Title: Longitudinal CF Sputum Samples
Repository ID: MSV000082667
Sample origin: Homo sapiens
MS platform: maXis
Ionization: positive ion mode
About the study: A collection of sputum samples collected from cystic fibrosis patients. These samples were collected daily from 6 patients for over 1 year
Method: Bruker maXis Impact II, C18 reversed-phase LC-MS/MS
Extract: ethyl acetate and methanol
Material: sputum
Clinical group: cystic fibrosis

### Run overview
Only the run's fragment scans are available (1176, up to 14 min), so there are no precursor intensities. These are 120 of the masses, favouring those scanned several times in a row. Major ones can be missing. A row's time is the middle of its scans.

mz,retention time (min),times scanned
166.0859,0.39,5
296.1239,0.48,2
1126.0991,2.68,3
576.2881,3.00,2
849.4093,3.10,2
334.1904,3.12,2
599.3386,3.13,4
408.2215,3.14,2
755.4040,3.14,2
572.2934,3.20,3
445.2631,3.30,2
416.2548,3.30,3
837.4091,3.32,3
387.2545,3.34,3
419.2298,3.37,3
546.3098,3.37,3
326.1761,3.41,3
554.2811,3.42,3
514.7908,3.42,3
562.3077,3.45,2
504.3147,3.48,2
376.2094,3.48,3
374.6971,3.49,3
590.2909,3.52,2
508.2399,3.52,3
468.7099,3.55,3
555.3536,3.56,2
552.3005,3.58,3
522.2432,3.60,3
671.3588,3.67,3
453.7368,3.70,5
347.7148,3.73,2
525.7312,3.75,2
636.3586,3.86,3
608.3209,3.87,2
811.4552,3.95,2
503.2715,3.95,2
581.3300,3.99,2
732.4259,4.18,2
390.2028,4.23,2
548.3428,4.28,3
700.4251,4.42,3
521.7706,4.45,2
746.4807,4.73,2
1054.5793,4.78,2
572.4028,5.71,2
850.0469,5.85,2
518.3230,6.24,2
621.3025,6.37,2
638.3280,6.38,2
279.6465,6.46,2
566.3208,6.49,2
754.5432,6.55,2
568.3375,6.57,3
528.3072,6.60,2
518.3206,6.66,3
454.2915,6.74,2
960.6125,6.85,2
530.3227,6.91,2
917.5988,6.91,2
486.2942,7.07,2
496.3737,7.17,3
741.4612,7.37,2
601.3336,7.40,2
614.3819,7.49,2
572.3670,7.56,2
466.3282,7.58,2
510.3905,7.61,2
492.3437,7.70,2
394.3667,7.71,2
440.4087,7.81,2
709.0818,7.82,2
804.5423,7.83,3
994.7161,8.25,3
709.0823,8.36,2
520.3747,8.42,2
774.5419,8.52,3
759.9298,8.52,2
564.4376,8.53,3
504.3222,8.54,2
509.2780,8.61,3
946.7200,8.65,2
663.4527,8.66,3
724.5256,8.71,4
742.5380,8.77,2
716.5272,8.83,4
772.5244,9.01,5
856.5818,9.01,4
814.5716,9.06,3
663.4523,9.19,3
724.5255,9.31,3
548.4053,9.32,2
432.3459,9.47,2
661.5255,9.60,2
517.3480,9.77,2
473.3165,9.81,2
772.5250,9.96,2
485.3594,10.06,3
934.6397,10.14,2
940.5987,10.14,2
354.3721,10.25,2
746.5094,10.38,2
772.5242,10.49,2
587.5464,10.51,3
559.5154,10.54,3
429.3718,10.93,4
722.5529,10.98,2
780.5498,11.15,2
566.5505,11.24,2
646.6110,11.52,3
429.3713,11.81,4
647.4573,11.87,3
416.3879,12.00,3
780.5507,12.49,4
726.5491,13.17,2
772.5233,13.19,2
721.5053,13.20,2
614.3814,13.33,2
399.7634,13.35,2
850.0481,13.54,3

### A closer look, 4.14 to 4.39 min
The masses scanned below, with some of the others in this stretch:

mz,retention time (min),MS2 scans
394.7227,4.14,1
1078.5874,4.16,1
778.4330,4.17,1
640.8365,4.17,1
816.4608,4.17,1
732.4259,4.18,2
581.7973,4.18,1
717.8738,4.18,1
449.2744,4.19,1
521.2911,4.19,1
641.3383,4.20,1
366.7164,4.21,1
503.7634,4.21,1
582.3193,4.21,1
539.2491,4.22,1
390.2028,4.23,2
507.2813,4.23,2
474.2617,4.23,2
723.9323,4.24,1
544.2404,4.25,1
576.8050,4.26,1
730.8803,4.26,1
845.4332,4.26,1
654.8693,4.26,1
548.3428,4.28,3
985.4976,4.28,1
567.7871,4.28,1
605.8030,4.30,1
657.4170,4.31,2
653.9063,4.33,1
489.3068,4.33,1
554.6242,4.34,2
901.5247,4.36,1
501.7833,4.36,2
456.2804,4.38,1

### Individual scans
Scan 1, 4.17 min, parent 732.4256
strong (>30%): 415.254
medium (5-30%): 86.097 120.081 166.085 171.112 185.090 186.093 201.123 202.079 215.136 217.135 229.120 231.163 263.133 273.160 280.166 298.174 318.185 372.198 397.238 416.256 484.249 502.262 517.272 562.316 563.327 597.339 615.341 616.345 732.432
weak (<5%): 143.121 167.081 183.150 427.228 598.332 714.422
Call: C36H58N7O9+; most likely C36H57N7O9 as [M+H]+. No structure assigned.
Peak assignments: 86.097 C5H12N+ | 120.081 C8H10N+ | 166.085 C9H12NO2+ | 167.081 C8H11N2O2+ | 171.112 C8H15N2O2+ | 201.123 C9H17N2O3+ | 273.160 C16H21N2O2+ | 280.166 C16H24O4+• | 318.185 C22H24NO+ | 397.238 C26H29N4+ | 415.254 C19H35N4O6+ | 427.228 C18H31N6O6+ | 484.249 C20H34N7O7+ | 598.332 C30H44N7O6+ | 732.432 precursor

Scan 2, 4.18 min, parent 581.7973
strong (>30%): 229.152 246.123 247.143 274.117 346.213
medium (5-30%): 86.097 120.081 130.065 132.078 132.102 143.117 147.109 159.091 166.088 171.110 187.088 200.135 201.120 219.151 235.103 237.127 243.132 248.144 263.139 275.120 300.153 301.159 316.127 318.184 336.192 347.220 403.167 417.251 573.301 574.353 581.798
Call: Low-mass fragments fit 159.091 C10H11N2+, 143.117 C7H15N2O+, 130.065 C9H8N+, 120.081 C8H10N+. Often a marker: 159.091 (tryptophan immonium), 120.081 (phenylalanine immonium); isomers are possible.

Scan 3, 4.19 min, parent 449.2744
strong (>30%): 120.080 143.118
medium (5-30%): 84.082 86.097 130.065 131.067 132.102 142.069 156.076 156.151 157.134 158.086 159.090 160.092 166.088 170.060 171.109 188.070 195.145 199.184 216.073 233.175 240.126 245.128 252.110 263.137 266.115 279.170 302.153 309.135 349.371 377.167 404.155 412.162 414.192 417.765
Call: C23H37N4O5+; most likely C23H36N4O5 as [M+H]+. No structure assigned.
Peak assignments: 84.082 C5H10N+ | 86.097 C5H12N+ | 120.080 C8H10N+ | 130.065 C9H8N+ | 132.102 C6H14NO2+ | 143.118 C7H15N2O+ | 156.076 C6H10N3O2+ | 157.134 C8H17N2O+ | 170.060 C11H8NO+ | 188.070 C11H10NO2+ | 195.145 C6H19N4O3+ | 233.175 C13H21N4+ | 245.128 C14H17N2O2+ | 252.110 C12H16N2O4+• | 279.170 C15H23N2O3+ | 302.153 C21H20NO+

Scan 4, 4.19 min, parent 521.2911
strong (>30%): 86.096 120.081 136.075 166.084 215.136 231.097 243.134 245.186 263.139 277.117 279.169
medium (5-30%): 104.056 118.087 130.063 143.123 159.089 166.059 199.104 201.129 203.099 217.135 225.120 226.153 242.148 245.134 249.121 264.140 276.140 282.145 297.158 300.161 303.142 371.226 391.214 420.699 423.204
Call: Low-mass fragments fit 120.081 C8H10N+, 86.096 C5H12N+. Often a marker: 120.081 (phenylalanine immonium), 86.096 (leucine or isoleucine immonium); isomers are possible.

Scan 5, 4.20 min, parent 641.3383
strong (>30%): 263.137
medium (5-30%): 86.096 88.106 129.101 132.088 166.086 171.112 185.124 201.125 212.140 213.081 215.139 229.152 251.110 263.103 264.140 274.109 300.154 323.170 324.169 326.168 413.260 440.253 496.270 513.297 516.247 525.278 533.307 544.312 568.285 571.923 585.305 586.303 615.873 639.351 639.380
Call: Low-mass fragments fit 171.112 C8H15N2O2+, 166.086 C9H12NO2+.

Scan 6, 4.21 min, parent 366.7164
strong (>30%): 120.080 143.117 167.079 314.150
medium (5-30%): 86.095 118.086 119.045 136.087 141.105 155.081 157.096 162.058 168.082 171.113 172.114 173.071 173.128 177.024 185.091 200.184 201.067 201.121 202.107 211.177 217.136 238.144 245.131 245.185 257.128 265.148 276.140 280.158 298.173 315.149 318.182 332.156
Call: Low-mass fragments fit 155.081 C7H11N2O2+, 143.117 C7H15N2O+, 120.080 C8H10N+, 118.086 C5H12NO2+. Often a marker: 120.080 (phenylalanine immonium); isomers are possible.

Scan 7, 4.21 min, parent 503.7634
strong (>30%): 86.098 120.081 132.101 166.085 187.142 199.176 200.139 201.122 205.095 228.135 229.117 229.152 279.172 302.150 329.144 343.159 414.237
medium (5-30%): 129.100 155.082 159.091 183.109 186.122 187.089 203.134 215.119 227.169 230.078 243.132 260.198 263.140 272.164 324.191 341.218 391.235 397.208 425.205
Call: Low-mass fragments fit 120.081 C8H10N+. Often a marker: 120.081 (phenylalanine immonium); isomers are possible.

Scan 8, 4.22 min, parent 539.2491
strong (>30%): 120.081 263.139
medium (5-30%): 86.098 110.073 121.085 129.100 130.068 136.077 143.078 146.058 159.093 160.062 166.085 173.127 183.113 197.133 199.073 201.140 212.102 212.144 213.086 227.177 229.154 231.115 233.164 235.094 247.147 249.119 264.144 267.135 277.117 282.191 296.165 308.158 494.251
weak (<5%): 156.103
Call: Best ion formula, uncertain: C28H35N4O7+.
Peak assignments: 120.081 C8H10N+ | 173.127 C8H17N2O2+ | 197.133 C15H17+ | 212.102 C9H14N3O3+ | 213.086 C9H13N2O4+ | 229.154 C11H21N2O3+ | 233.164 C14H21N2O+ | 247.147 C19H19+ | 249.119 C8H17N4O5+ | 263.139 C14H19N2O3+ | 277.117 C14H17N2O4+

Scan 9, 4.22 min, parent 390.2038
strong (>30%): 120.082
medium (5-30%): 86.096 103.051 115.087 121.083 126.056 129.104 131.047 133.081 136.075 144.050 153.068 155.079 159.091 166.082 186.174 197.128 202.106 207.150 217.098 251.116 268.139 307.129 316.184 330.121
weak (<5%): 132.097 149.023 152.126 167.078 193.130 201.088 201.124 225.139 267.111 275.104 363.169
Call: Low-mass fragments fit 159.091 C10H11N2+, 136.075 C8H10NO+, 86.096 C5H12N+.

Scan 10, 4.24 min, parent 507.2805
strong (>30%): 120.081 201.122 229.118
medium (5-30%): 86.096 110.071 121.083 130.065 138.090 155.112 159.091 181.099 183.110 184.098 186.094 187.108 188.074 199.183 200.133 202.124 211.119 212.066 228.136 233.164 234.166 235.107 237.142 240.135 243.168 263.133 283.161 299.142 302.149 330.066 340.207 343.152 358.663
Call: C25H39N4O7+; most likely C25H38N4O7 as [M+H]+. No structure assigned.
Peak assignments: 86.096 C5H12N+ | 110.071 C5H8N3+ | 120.081 C8H10N+ | 130.065 C9H8N+ | 159.091 C10H11N2+ | 187.108 C8H15N2O3+ | 201.122 C9H17N2O3+ | 211.119 C9H15N4O2+ | 212.066 C8H10N3O4+ | 229.118 C10H17N2O4+ | 233.164 C14H21N2O+ | 235.107 C12H15N2O3+ | 240.135 C13H20O4+• | 283.161 C9H23N4O6+ | 299.142 C22H19O+ | 302.149 C16H20N3O3+ | 340.207 C13H30N3O7+

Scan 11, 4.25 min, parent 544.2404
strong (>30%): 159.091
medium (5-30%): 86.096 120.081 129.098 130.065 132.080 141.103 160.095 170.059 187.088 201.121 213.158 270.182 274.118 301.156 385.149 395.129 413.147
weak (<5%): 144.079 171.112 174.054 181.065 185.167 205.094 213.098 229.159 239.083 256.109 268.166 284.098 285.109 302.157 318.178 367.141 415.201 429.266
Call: C26H34N5O8+; most likely C26H33N5O8 as [M+H]+. No structure assigned.
Peak assignments: 86.096 C5H12N+ | 120.081 C8H10N+ | 130.065 C9H8N+ | 132.080 C9H10N+ | 159.091 C10H11N2+ | 170.059 C11H8NO+ | 174.054 C10H8NO2+ | 181.065 C13H9O+ | 274.118 C14H16N3O3+ | 301.156 C20H19N3+• | 385.149 C19H21N4O5+

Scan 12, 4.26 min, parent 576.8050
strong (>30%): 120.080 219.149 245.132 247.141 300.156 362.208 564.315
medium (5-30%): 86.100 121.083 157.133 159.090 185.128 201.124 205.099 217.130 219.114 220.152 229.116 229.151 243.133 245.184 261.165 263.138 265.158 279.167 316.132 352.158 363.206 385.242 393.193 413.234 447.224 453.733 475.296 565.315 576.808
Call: Low-mass fragments fit 157.133 C8H17N2O+, 120.080 C8H10N+. Often a marker: 120.080 (phenylalanine immonium); isomers are possible.

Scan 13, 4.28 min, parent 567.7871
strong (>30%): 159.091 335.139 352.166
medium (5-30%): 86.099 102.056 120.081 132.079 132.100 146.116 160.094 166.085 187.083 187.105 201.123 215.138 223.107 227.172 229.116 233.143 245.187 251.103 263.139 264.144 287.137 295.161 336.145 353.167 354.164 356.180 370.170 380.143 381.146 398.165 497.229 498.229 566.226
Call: Low-mass fragments fit 159.091 C10H11N2+, 120.081 C8H10N+. Often a marker: 159.091 (tryptophan immonium); isomers are possible.

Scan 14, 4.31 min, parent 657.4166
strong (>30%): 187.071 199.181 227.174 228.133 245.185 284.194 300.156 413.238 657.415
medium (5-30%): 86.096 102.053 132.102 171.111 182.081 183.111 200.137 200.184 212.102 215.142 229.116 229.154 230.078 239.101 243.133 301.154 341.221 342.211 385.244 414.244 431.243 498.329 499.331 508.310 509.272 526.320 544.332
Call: C31H57N6O9+; most likely C31H56N6O9 as [M+H]+. No structure assigned.
Peak assignments: 86.096 C5H12N+ | 132.102 C6H14NO2+ | 182.081 C9H12NO3+ | 187.071 C7H11N2O4+ | 199.181 C11H23N2O+ | 212.102 C9H14N3O3+ | 215.142 C15H19O+ | 227.174 C12H23N2O2+ | 228.133 C10H18N3O3+ | 229.116 C8H15N5O3+• | 229.154 C11H21N2O3+ | 239.101 C9H13N5O3+• | 243.133 C11H19N2O4+ | 245.185 C12H25N2O3+ | 284.194 C12H24N6O2+• | 300.156 C15H24O6+• | 301.154 C17H21N2O3+ | 341.221 C21H29N2O2+ | 342.211 C14H32NO8+ | 385.244 C18H33N4O5+ | 413.238 C19H33N4O6+ | 431.243 C14H35N6O9+ | 508.310 C25H42N5O6+ | 509.272 C27H41O9+ | 544.332 C25H46N5O8+ | 657.415 precursor

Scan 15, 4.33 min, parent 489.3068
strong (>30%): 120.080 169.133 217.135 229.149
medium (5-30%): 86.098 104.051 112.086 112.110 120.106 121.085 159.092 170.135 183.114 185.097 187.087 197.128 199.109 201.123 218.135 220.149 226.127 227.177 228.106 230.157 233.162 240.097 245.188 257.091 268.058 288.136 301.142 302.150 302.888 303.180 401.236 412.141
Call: Low-mass fragments fit 169.133 C9H17N2O+, 120.080 C8H10N+. Often a marker: 120.080 (phenylalanine immonium); isomers are possible.

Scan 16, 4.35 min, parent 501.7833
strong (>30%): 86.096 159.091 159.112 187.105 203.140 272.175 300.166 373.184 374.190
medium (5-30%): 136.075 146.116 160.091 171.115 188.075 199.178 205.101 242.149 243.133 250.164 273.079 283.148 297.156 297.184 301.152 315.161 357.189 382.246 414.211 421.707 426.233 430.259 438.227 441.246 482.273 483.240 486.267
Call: Low-mass fragments fit 159.091 C10H11N2+, 86.096 C5H12N+. Often a marker: 159.091 (tryptophan immonium), 86.096 (leucine or isoleucine immonium); isomers are possible.

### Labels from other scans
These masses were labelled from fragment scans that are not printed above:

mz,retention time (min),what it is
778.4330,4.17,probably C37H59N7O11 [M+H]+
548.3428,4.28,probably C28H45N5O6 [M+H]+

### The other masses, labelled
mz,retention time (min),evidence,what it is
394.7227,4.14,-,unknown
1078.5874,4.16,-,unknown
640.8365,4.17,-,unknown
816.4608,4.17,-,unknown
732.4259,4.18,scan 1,probably C36H57N7O9 [M+H]+
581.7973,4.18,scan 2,unknown
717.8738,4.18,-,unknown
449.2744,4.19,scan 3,probably C23H36N4O5 [M+H]+
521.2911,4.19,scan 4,unknown
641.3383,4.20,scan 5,unknown
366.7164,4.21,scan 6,unknown
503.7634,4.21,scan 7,unknown
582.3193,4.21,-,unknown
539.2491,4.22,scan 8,tentatively C28H35N4O7+
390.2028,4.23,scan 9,unknown
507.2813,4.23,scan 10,probably C25H38N4O7 [M+H]+
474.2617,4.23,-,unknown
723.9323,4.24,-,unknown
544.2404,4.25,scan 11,probably C26H33N5O8 [M+H]+
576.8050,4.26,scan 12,unknown
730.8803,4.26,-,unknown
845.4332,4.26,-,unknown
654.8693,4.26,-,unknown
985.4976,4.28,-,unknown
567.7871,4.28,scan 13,unknown
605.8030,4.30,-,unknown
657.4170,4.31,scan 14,probably C31H56N6O9 [M+H]+
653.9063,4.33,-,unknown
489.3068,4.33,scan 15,unknown
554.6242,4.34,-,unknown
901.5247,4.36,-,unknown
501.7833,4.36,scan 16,unknown
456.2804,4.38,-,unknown